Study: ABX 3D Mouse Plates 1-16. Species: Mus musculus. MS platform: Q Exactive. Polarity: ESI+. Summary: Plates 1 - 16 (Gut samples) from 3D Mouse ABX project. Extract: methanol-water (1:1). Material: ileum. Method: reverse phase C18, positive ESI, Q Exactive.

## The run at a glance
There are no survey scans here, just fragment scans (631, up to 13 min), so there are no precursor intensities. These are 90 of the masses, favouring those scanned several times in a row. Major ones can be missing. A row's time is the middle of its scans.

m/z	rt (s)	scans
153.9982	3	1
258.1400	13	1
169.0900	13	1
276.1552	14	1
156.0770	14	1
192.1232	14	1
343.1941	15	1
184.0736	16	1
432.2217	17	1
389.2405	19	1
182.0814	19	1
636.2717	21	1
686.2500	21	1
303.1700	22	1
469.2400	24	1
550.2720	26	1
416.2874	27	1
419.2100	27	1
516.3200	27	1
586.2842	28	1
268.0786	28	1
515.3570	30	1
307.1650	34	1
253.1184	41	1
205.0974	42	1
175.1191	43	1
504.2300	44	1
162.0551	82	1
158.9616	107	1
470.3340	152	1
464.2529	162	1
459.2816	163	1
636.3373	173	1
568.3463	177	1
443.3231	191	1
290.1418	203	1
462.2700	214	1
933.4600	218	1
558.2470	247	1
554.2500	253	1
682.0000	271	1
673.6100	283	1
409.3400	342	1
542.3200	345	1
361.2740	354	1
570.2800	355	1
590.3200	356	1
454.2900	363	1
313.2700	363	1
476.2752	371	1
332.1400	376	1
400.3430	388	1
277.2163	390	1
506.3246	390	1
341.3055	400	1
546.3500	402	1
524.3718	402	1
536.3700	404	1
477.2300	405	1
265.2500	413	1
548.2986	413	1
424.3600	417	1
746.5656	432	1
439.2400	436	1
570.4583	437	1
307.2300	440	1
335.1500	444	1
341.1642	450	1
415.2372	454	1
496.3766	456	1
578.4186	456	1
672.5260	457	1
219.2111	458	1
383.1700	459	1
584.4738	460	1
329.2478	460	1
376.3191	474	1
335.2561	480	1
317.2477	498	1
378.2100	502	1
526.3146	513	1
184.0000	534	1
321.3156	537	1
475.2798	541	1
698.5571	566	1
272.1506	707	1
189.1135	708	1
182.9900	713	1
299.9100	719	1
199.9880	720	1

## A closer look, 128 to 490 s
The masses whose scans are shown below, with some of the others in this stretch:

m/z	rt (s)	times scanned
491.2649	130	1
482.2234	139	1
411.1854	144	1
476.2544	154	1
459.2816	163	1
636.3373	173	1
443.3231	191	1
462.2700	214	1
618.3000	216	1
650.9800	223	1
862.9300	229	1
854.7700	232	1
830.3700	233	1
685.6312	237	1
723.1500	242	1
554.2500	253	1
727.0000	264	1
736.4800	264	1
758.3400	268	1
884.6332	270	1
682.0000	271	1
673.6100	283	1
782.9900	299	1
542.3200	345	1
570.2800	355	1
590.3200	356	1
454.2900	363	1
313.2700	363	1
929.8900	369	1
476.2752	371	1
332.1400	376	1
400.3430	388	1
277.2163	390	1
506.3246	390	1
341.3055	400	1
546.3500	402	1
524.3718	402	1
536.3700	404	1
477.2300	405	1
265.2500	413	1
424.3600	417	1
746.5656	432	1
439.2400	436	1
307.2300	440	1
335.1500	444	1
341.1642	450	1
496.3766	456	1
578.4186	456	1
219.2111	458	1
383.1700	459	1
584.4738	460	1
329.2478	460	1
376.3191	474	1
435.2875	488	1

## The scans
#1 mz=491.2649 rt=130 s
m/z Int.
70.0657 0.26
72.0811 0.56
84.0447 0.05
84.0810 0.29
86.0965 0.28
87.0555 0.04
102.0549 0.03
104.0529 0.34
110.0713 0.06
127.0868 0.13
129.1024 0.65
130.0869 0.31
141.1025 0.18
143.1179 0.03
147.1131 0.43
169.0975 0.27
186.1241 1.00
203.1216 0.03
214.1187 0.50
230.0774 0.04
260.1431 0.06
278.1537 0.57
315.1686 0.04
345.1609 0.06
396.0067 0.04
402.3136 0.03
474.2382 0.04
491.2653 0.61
Ion C20H39N6O6S+, likely [M+H]+ of C20H38N6O6S; structure open. (p = 0.99). Likely class: Polypeptides.
Peak assignments: m/z 70.0657 C4H8N+; m/z 72.0811 C4H10N+; m/z 84.0447 C4H6NO+; m/z 84.0810 C5H10N+; m/z 86.0965 C5H12N+; m/z 87.0555 C3H7N2O+; m/z 104.0529 C4H10NS+; m/z 110.0713 C5H8N3+; m/z 127.0868 C6H11N2O+; m/z 129.1024 C6H13N2O+; m/z 130.0869 C6H12NO2+; m/z 141.1025 C7H13N2O+; m/z 147.1131 C6H15N2O2+; m/z 169.0975 C8H13N2O2+; m/z 186.1241 C8H16N3O2+; m/z 214.1187 C9H16N3O3+; m/z 474.2382 C20H36N5O6S+ (loss of NH3); m/z 491.2653 precursor
Ranked candidates for C20H38N6O6S [M+H]+: CSCCC(NC(=O)C(NC(=O)C(N)CC(N)=O)C(C)C)C(=O)NC(CCCCN)C(=O)O (in silico) 0.21; something else 0.79

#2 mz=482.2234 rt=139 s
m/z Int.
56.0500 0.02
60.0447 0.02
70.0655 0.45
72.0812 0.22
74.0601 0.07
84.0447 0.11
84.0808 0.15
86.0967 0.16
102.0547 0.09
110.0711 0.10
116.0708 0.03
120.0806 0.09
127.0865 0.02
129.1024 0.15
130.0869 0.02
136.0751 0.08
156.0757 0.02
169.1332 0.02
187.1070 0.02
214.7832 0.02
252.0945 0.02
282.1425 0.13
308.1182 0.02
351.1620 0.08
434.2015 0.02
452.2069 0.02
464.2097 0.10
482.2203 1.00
Ion C19H33N5NaO8+, likely [M+Na]+ of C19H33N5O8; structure open. Another ion of the same compound would help confirm this. (p = 0.84).
Peak assignments: m/z 60.0447 C2H6NO+; m/z 70.0655 C4H8N+; m/z 72.0812 C4H10N+; m/z 74.0601 C3H8NO+; m/z 84.0447 C4H6NO+; m/z 84.0808 C5H10N+; m/z 86.0967 C5H12N+; m/z 102.0547 C4H8NO2+; m/z 110.0711 C5H8N3+; m/z 116.0708 C5H10NO2+; m/z 120.0806 C8H10N+; m/z 127.0865 C6H11N2O+; m/z 129.1024 C6H13N2O+; m/z 130.0869 C6H12NO2+; m/z 136.0751 C8H10NO+; m/z 169.1332 C9H17N2O+; m/z 252.0945 C6H14N5O6+; m/z 308.1182 C7H19N5NaO7+; m/z 434.2015 C18H29N5NaO6+ (loss of CH4O2); m/z 482.2203 precursor

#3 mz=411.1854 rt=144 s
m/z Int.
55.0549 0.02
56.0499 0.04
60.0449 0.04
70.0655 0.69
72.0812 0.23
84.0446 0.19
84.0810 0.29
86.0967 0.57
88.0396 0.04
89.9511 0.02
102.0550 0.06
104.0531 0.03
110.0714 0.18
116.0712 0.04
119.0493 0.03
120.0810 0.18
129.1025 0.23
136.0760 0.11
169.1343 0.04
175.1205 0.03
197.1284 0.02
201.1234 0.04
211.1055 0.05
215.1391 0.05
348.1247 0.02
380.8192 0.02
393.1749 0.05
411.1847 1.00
Low-mass fragments fit 169.1343 C9H17N2O+, 136.0760 C8H10NO+, 129.1025 C6H13N2O+, 120.0810 C8H10N+, 116.0712 C5H10NO2+, 110.0714 C5H8N3+, 102.0550 C4H8NO2+, 88.0396 C3H6NO2+, 86.0967 C5H12N+, 84.0810 C5H10N+, 84.0446 C4H6NO+, 72.0812 C4H10N+, 70.0655 C4H8N+, 60.0449 C2H6NO+, 56.0499 C3H6N+. Often a marker: 136.0760 (tyrosine immonium), 120.0810 (phenylalanine immonium), 110.0714 (histidine immonium); isomers are possible. No confident formula. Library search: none.

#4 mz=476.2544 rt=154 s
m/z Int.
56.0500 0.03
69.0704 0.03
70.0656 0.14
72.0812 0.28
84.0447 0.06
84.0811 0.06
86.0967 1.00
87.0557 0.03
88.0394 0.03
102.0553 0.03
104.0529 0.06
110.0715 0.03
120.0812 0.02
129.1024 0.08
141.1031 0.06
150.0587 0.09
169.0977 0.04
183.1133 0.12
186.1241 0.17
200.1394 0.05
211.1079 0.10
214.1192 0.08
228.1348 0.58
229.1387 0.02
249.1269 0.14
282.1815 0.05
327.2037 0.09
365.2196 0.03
Ion C20H38N5O6S+, likely [M+H]+ of C20H37N5O6S; structure open. (p = 0.99). Likely class: Polypeptides.
Peak assignments: m/z 70.0656 C4H8N+; m/z 72.0812 C4H10N+; m/z 84.0447 C4H6NO+; m/z 84.0811 C5H10N+; m/z 86.0967 C5H12N+; m/z 104.0529 C4H10NS+; m/z 129.1024 C6H13N2O+; m/z 141.1031 C7H13N2O+; m/z 150.0587 C5H12NO2S+; m/z 169.0977 C8H13N2O2+; m/z 183.1133 C9H15N2O2+; m/z 186.1241 C8H16N3O2+; m/z 200.1394 C9H18N3O2+; m/z 211.1079 C10H15N2O3+; m/z 214.1192 C9H16N3O3+; m/z 228.1348 C10H18N3O3+; m/z 282.1815 C14H24N3O3+; m/z 327.2037 C15H27N4O4+
Ranked candidates for C20H37N5O6S [M+H]+: CCC(C)C(N)C(=O)NC(CC(N)=O)C(=O)NC(C(=O)NC(CCSC)C(=O)O)C(C)C (in silico) 0.14; something else 0.86

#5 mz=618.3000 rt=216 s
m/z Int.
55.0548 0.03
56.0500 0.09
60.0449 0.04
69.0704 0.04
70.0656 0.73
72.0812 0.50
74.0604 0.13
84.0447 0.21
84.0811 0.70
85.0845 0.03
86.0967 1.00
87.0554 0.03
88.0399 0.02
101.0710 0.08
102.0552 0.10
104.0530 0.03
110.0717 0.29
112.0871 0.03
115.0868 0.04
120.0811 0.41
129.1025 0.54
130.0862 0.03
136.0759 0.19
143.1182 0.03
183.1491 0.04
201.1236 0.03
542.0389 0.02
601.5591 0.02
Low-mass fragments fit 136.0759 C8H10NO+, 129.1025 C6H13N2O+, 120.0811 C8H10N+, 110.0717 C5H8N3+, 102.0552 C4H8NO2+, 101.0710 C4H9N2O+, 86.0967 C5H12N+, 84.0811 C5H10N+, 84.0447 C4H6NO+, 74.0604 C3H8NO+, 72.0812 C4H10N+, 70.0656 C4H8N+, 56.0500 C3H6N+. Often a marker: 136.0759 (tyrosine immonium), 120.0811 (phenylalanine immonium), 110.0717 (histidine immonium); isomers are possible. No confident formula. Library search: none.

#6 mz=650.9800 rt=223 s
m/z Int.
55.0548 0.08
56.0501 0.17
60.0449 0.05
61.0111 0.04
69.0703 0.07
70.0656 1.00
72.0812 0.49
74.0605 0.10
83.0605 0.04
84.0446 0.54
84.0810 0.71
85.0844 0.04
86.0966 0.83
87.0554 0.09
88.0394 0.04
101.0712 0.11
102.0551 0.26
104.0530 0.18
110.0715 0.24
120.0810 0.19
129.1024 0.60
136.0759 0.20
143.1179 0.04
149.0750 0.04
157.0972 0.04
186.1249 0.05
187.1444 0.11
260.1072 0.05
Low-mass fragments fit 136.0759 C8H10NO+, 129.1024 C6H13N2O+, 120.0810 C8H10N+, 110.0715 C5H8N3+, 102.0551 C4H8NO2+, 101.0712 C4H9N2O+, 87.0554 C3H7N2O+, 86.0966 C5H12N+, 84.0810 C5H10N+, 84.0446 C4H6NO+, 74.0605 C3H8NO+, 72.0812 C4H10N+, 70.0656 C4H8N+, 69.0703 C5H9+, 56.0501 C3H6N+, 55.0548 C4H7+. Often a marker: 136.0759 (tyrosine immonium), 120.0810 (phenylalanine immonium), 110.0715 (histidine immonium); isomers are possible. No confident formula. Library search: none.

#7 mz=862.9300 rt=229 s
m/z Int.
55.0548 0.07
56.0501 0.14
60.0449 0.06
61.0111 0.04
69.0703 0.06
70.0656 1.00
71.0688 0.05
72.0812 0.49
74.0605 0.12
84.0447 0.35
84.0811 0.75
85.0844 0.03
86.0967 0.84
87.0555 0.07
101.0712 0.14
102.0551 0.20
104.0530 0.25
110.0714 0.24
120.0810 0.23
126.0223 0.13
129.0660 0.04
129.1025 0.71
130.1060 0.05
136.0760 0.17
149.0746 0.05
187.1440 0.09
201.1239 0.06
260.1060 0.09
Low-mass fragments fit 136.0760 C8H10NO+, 129.1025 C6H13N2O+, 120.0810 C8H10N+, 110.0714 C5H8N3+, 102.0551 C4H8NO2+, 101.0712 C4H9N2O+, 87.0555 C3H7N2O+, 86.0967 C5H12N+, 84.0811 C5H10N+, 84.0447 C4H6NO+, 74.0605 C3H8NO+, 72.0812 C4H10N+, 70.0656 C4H8N+, 69.0703 C5H9+, 60.0449 C2H6NO+, 56.0501 C3H6N+, 55.0548 C4H7+. Often a marker: 136.0760 (tyrosine immonium), 120.0810 (phenylalanine immonium), 110.0714 (histidine immonium); isomers are possible. No confident formula. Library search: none.

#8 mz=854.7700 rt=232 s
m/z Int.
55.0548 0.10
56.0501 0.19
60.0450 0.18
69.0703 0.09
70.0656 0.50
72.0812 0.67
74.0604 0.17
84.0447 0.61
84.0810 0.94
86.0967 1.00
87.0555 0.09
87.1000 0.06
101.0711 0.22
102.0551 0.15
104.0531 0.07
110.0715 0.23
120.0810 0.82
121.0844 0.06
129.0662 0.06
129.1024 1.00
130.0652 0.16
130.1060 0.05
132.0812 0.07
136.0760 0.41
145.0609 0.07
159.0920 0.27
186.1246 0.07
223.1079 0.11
Low-mass fragments fit 159.0920 C10H11N2+, 145.0609 C5H9N2O3+, 136.0760 C8H10NO+, 132.0812 C9H10N+, 130.0652 C9H8N+, 129.1024 C6H13N2O+, 129.0662 C5H9N2O2+, 120.0810 C8H10N+, 110.0715 C5H8N3+, 102.0551 C4H8NO2+, 101.0711 C4H9N2O+, 87.0555 C3H7N2O+, 86.0967 C5H12N+, 84.0810 C5H10N+, 84.0447 C4H6NO+, 74.0604 C3H8NO+, 72.0812 C4H10N+, 70.0656 C4H8N+, 69.0703 C5H9+, 60.0450 C2H6NO+, 56.0501 C3H6N+, 55.0548 C4H7+. Often a marker: 159.0920 (tryptophan immonium), 136.0760 (tyrosine immonium), 130.0652 (indole methylene); isomers are possible. No confident formula. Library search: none.

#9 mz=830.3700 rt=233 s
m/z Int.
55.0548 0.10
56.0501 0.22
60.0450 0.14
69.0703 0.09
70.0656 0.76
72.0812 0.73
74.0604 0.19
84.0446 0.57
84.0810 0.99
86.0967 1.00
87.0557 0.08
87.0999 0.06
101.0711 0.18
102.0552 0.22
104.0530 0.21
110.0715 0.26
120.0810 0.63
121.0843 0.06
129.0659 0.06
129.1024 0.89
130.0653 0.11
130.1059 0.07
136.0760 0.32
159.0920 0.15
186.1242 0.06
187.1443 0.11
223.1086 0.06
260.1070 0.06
Low-mass fragments fit 159.0920 C10H11N2+, 136.0760 C8H10NO+, 130.0653 C9H8N+, 129.1024 C6H13N2O+, 129.0659 C5H9N2O2+, 120.0810 C8H10N+, 110.0715 C5H8N3+, 102.0552 C4H8NO2+, 101.0711 C4H9N2O+, 87.0557 C3H7N2O+, 86.0967 C5H12N+, 84.0810 C5H10N+, 84.0446 C4H6NO+, 74.0604 C3H8NO+, 72.0812 C4H10N+, 70.0656 C4H8N+, 69.0703 C5H9+, 60.0450 C2H6NO+, 56.0501 C3H6N+, 55.0548 C4H7+. Often a marker: 136.0760 (tyrosine immonium), 120.0810 (phenylalanine immonium), 110.0715 (histidine immonium); isomers are possible. No confident formula. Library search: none.

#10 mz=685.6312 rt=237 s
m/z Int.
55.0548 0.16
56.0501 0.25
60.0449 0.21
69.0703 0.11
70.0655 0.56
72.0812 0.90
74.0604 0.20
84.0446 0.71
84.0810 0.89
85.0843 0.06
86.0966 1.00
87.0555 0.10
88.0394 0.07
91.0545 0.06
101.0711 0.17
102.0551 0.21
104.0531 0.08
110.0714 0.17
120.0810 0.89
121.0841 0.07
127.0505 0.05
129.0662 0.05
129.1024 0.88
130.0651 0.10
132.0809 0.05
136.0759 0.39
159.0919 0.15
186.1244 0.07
Low-mass fragments fit 159.0919 C10H11N2+, 136.0759 C8H10NO+, 130.0651 C9H8N+, 129.1024 C6H13N2O+, 129.0662 C5H9N2O2+, 127.0505 C5H7N2O2+, 120.0810 C8H10N+, 110.0714 C5H8N3+, 102.0551 C4H8NO2+, 101.0711 C4H9N2O+, 91.0545 C7H7+, 88.0394 C3H6NO2+, 87.0555 C3H7N2O+, 86.0966 C5H12N+, 84.0810 C5H10N+, 84.0446 C4H6NO+, 74.0604 C3H8NO+, 72.0812 C4H10N+, 70.0655 C4H8N+, 69.0703 C5H9+, 60.0449 C2H6NO+, 56.0501 C3H6N+, 55.0548 C4H7+. Often a marker: 159.0919 (tryptophan immonium), 136.0759 (tyrosine immonium), 120.0810 (phenylalanine immonium); isomers are possible. No confident formula. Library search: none.

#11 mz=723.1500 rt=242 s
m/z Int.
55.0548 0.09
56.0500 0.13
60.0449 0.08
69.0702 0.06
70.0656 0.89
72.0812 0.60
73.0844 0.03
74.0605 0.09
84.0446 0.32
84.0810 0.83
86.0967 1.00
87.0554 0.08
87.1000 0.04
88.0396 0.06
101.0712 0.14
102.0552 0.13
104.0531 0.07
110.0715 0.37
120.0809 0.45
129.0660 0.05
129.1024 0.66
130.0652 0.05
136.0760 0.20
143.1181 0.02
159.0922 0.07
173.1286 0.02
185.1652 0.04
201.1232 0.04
Level 4: C22H34N4O21S | [M+H]+.
Peak assignments: m/z 55.0548 C4H7+; m/z 56.0500 C3H6N+; m/z 60.0449 C2H6NO+; m/z 69.0702 C5H9+; m/z 70.0656 C4H8N+; m/z 72.0812 C4H10N+; m/z 74.0605 C3H8NO+; m/z 84.0446 C4H6NO+; m/z 84.0810 C5H10N+; m/z 86.0967 C5H12N+; m/z 87.0554 C3H7N2O+; m/z 88.0396 C3H6NO2+; m/z 101.0712 C4H9N2O+; m/z 102.0552 C4H8NO2+; m/z 104.0531 C4H10NS+; m/z 110.0715 C5H8N3+; m/z 120.0809 C8H10N+; m/z 129.0660 C5H9N2O2+; m/z 129.1024 C6H13N2O+; m/z 130.0652 C9H8N+; m/z 136.0760 C8H10NO+; m/z 159.0922 C10H11N2+; m/z 185.1652 C10H21N2O+; m/z 201.1232 C9H17N2O3+

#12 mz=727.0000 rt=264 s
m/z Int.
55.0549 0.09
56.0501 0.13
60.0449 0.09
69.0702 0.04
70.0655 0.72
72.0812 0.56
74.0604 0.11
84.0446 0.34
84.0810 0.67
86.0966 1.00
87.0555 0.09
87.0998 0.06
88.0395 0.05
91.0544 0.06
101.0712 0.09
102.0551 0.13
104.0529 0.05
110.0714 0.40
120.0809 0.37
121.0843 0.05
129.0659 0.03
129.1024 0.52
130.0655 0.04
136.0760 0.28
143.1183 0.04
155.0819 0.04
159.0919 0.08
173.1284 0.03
Low-mass fragments fit 159.0919 C10H11N2+, 136.0760 C8H10NO+, 129.1024 C6H13N2O+, 120.0809 C8H10N+, 110.0714 C5H8N3+, 102.0551 C4H8NO2+, 101.0712 C4H9N2O+, 91.0544 C7H7+, 87.0555 C3H7N2O+, 86.0966 C5H12N+, 84.0810 C5H10N+, 84.0446 C4H6NO+, 74.0604 C3H8NO+, 72.0812 C4H10N+, 70.0655 C4H8N+, 60.0449 C2H6NO+, 56.0501 C3H6N+, 55.0549 C4H7+. Often a marker: 136.0760 (tyrosine immonium), 120.0809 (phenylalanine immonium), 110.0714 (histidine immonium); isomers are possible. No confident formula. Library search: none.

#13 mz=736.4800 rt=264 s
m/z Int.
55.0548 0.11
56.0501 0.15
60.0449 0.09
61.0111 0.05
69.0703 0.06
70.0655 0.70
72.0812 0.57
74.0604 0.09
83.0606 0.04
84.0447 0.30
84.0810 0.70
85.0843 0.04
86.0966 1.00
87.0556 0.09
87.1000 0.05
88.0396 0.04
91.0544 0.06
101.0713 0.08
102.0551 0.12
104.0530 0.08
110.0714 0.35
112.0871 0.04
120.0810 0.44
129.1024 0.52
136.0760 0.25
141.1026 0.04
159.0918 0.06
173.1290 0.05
Low-mass fragments fit 173.1290 C8H17N2O2+, 159.0918 C10H11N2+, 136.0760 C8H10NO+, 129.1024 C6H13N2O+, 120.0810 C8H10N+, 110.0714 C5H8N3+, 102.0551 C4H8NO2+, 101.0713 C4H9N2O+, 91.0544 C7H7+, 87.0556 C3H7N2O+, 86.0966 C5H12N+, 84.0810 C5H10N+, 84.0447 C4H6NO+, 74.0604 C3H8NO+, 72.0812 C4H10N+, 70.0655 C4H8N+, 69.0703 C5H9+, 60.0449 C2H6NO+, 56.0501 C3H6N+, 55.0548 C4H7+. Often a marker: 136.0760 (tyrosine immonium), 120.0810 (phenylalanine immonium), 110.0714 (histidine immonium); isomers are possible. No confident formula. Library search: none.

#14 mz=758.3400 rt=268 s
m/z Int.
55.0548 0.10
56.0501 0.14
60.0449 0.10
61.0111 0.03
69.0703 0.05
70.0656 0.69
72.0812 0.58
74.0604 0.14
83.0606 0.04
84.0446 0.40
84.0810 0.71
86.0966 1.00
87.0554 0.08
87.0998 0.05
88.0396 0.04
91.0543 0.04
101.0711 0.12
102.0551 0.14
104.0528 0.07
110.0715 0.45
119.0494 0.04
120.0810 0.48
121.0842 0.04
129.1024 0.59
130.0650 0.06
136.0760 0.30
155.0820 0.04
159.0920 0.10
Low-mass fragments fit 159.0920 C10H11N2+, 136.0760 C8H10NO+, 130.0650 C9H8N+, 129.1024 C6H13N2O+, 120.0810 C8H10N+, 110.0715 C5H8N3+, 102.0551 C4H8NO2+, 101.0711 C4H9N2O+, 87.0554 C3H7N2O+, 86.0966 C5H12N+, 84.0810 C5H10N+, 84.0446 C4H6NO+, 74.0604 C3H8NO+, 72.0812 C4H10N+, 70.0656 C4H8N+, 69.0703 C5H9+, 60.0449 C2H6NO+, 56.0501 C3H6N+, 55.0548 C4H7+. Often a marker: 136.0760 (tyrosine immonium), 120.0810 (phenylalanine immonium), 110.0715 (histidine immonium); isomers are possible. Ranked ion formulas (unconfirmed): C41H52N5O5S2+, score 0.09. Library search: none.

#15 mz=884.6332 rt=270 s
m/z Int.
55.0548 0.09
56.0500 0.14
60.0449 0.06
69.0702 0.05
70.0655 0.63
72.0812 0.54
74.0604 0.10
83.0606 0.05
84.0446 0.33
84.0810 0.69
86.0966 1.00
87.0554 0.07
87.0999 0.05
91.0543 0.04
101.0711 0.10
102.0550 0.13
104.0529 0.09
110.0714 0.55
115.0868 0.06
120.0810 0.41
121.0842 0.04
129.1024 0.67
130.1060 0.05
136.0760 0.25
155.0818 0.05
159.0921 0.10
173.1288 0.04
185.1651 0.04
Low-mass fragments fit 159.0921 C10H11N2+, 136.0760 C8H10NO+, 129.1024 C6H13N2O+, 120.0810 C8H10N+, 115.0868 C5H11N2O+, 110.0714 C5H8N3+, 102.0550 C4H8NO2+, 101.0711 C4H9N2O+, 87.0554 C3H7N2O+, 86.0966 C5H12N+, 84.0810 C5H10N+, 84.0446 C4H6NO+, 74.0604 C3H8NO+, 72.0812 C4H10N+, 70.0655 C4H8N+, 69.0702 C5H9+, 60.0449 C2H6NO+, 56.0500 C3H6N+, 55.0548 C4H7+. Often a marker: 136.0760 (tyrosine immonium), 120.0810 (phenylalanine immonium), 110.0714 (histidine immonium); isomers are possible. No confident formula. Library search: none.

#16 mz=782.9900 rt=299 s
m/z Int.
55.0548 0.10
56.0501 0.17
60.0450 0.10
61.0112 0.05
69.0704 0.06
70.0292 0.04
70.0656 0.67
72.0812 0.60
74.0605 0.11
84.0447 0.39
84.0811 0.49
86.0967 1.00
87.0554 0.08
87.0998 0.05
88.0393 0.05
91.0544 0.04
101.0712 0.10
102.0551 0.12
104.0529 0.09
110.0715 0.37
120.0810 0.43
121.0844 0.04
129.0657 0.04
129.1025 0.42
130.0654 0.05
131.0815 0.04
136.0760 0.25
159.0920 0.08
Low-mass fragments fit 159.0920 C10H11N2+, 136.0760 C8H10NO+, 130.0654 C9H8N+, 129.1025 C6H13N2O+, 120.0810 C8H10N+, 110.0715 C5H8N3+, 102.0551 C4H8NO2+, 101.0712 C4H9N2O+, 88.0393 C3H6NO2+, 87.0554 C3H7N2O+, 86.0967 C5H12N+, 84.0811 C5H10N+, 84.0447 C4H6NO+, 74.0605 C3H8NO+, 72.0812 C4H10N+, 70.0656 C4H8N+, 69.0704 C5H9+, 60.0450 C2H6NO+, 56.0501 C3H6N+, 55.0548 C4H7+. Often a marker: 136.0760 (tyrosine immonium), 120.0810 (phenylalanine immonium), 110.0715 (histidine immonium); isomers are possible. No confident formula. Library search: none.

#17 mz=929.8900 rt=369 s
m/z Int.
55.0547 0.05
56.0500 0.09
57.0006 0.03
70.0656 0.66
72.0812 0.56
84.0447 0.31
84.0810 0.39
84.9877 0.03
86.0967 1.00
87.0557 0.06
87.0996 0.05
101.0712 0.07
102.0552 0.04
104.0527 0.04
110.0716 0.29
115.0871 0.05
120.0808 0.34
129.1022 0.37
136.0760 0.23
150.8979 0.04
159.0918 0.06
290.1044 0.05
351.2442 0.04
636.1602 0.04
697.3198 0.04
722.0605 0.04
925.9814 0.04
Low-mass fragments fit 159.0918 C10H11N2+, 136.0760 C8H10NO+, 129.1022 C6H13N2O+, 120.0808 C8H10N+, 110.0716 C5H8N3+, 101.0712 C4H9N2O+, 87.0557 C3H7N2O+, 86.0967 C5H12N+, 84.0810 C5H10N+, 84.0447 C4H6NO+, 72.0812 C4H10N+, 70.0656 C4H8N+, 56.0500 C3H6N+. Often a marker: 136.0760 (tyrosine immonium), 120.0808 (phenylalanine immonium), 110.0716 (histidine immonium); isomers are possible. No confident formula. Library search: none.

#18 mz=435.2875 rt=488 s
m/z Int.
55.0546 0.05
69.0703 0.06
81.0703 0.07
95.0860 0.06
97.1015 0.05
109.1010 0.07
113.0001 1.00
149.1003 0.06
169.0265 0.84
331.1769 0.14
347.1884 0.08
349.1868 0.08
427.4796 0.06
Ion formula C27H40NaO3+; adduct and structure open. Another ion of the same compound would help confirm this. (p = 0.91).
Peak assignments: m/z 55.0546 C4H7+; m/z 69.0703 C5H9+; m/z 81.0703 C6H9+; m/z 95.0860 C7H11+; m/z 97.1015 C7H13+; m/z 109.1010 C8H13+; m/z 169.0265 C9H6NaO2+

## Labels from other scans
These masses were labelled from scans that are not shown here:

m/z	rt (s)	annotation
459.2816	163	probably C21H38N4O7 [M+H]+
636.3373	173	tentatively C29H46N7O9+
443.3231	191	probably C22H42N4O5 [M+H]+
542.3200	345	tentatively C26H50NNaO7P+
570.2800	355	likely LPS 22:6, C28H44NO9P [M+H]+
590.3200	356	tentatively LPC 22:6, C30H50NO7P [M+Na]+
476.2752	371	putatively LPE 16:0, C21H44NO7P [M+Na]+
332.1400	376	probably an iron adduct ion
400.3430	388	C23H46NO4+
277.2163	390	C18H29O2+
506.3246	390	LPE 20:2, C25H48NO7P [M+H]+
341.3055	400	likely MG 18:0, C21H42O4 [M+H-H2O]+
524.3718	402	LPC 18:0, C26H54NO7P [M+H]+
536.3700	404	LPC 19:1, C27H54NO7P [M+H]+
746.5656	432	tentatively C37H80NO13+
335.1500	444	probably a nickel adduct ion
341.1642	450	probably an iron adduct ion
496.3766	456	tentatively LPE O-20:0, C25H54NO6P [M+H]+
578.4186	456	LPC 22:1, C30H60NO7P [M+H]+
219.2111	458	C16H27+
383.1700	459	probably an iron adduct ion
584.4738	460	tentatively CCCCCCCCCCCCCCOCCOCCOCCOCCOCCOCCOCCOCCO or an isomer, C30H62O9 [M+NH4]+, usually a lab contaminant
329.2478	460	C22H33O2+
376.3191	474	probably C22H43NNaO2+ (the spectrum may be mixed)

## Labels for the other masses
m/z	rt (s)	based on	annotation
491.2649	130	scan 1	probably C20H38N6O6S [M+H]+
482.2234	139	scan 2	probably C19H33N5O8 [M+Na]+
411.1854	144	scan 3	unlabelled
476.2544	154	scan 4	probably C20H37N5O6S [M+H]+
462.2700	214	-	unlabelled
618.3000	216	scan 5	unlabelled
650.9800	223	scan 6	unlabelled
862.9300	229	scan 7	unlabelled
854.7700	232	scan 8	unlabelled
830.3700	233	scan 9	unlabelled
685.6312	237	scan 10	unlabelled
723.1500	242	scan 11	probably C22H34N4O21S [M+H]+
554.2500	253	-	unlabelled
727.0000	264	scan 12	unlabelled
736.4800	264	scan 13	unlabelled
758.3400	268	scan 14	unlabelled
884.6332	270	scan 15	unlabelled
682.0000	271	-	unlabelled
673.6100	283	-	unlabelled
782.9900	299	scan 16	unlabelled
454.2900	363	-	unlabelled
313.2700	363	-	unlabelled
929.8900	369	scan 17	unlabelled
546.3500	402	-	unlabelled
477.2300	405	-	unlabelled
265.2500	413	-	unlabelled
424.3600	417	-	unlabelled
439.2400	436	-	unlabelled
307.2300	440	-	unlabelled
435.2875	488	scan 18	probably C27H40NaO3+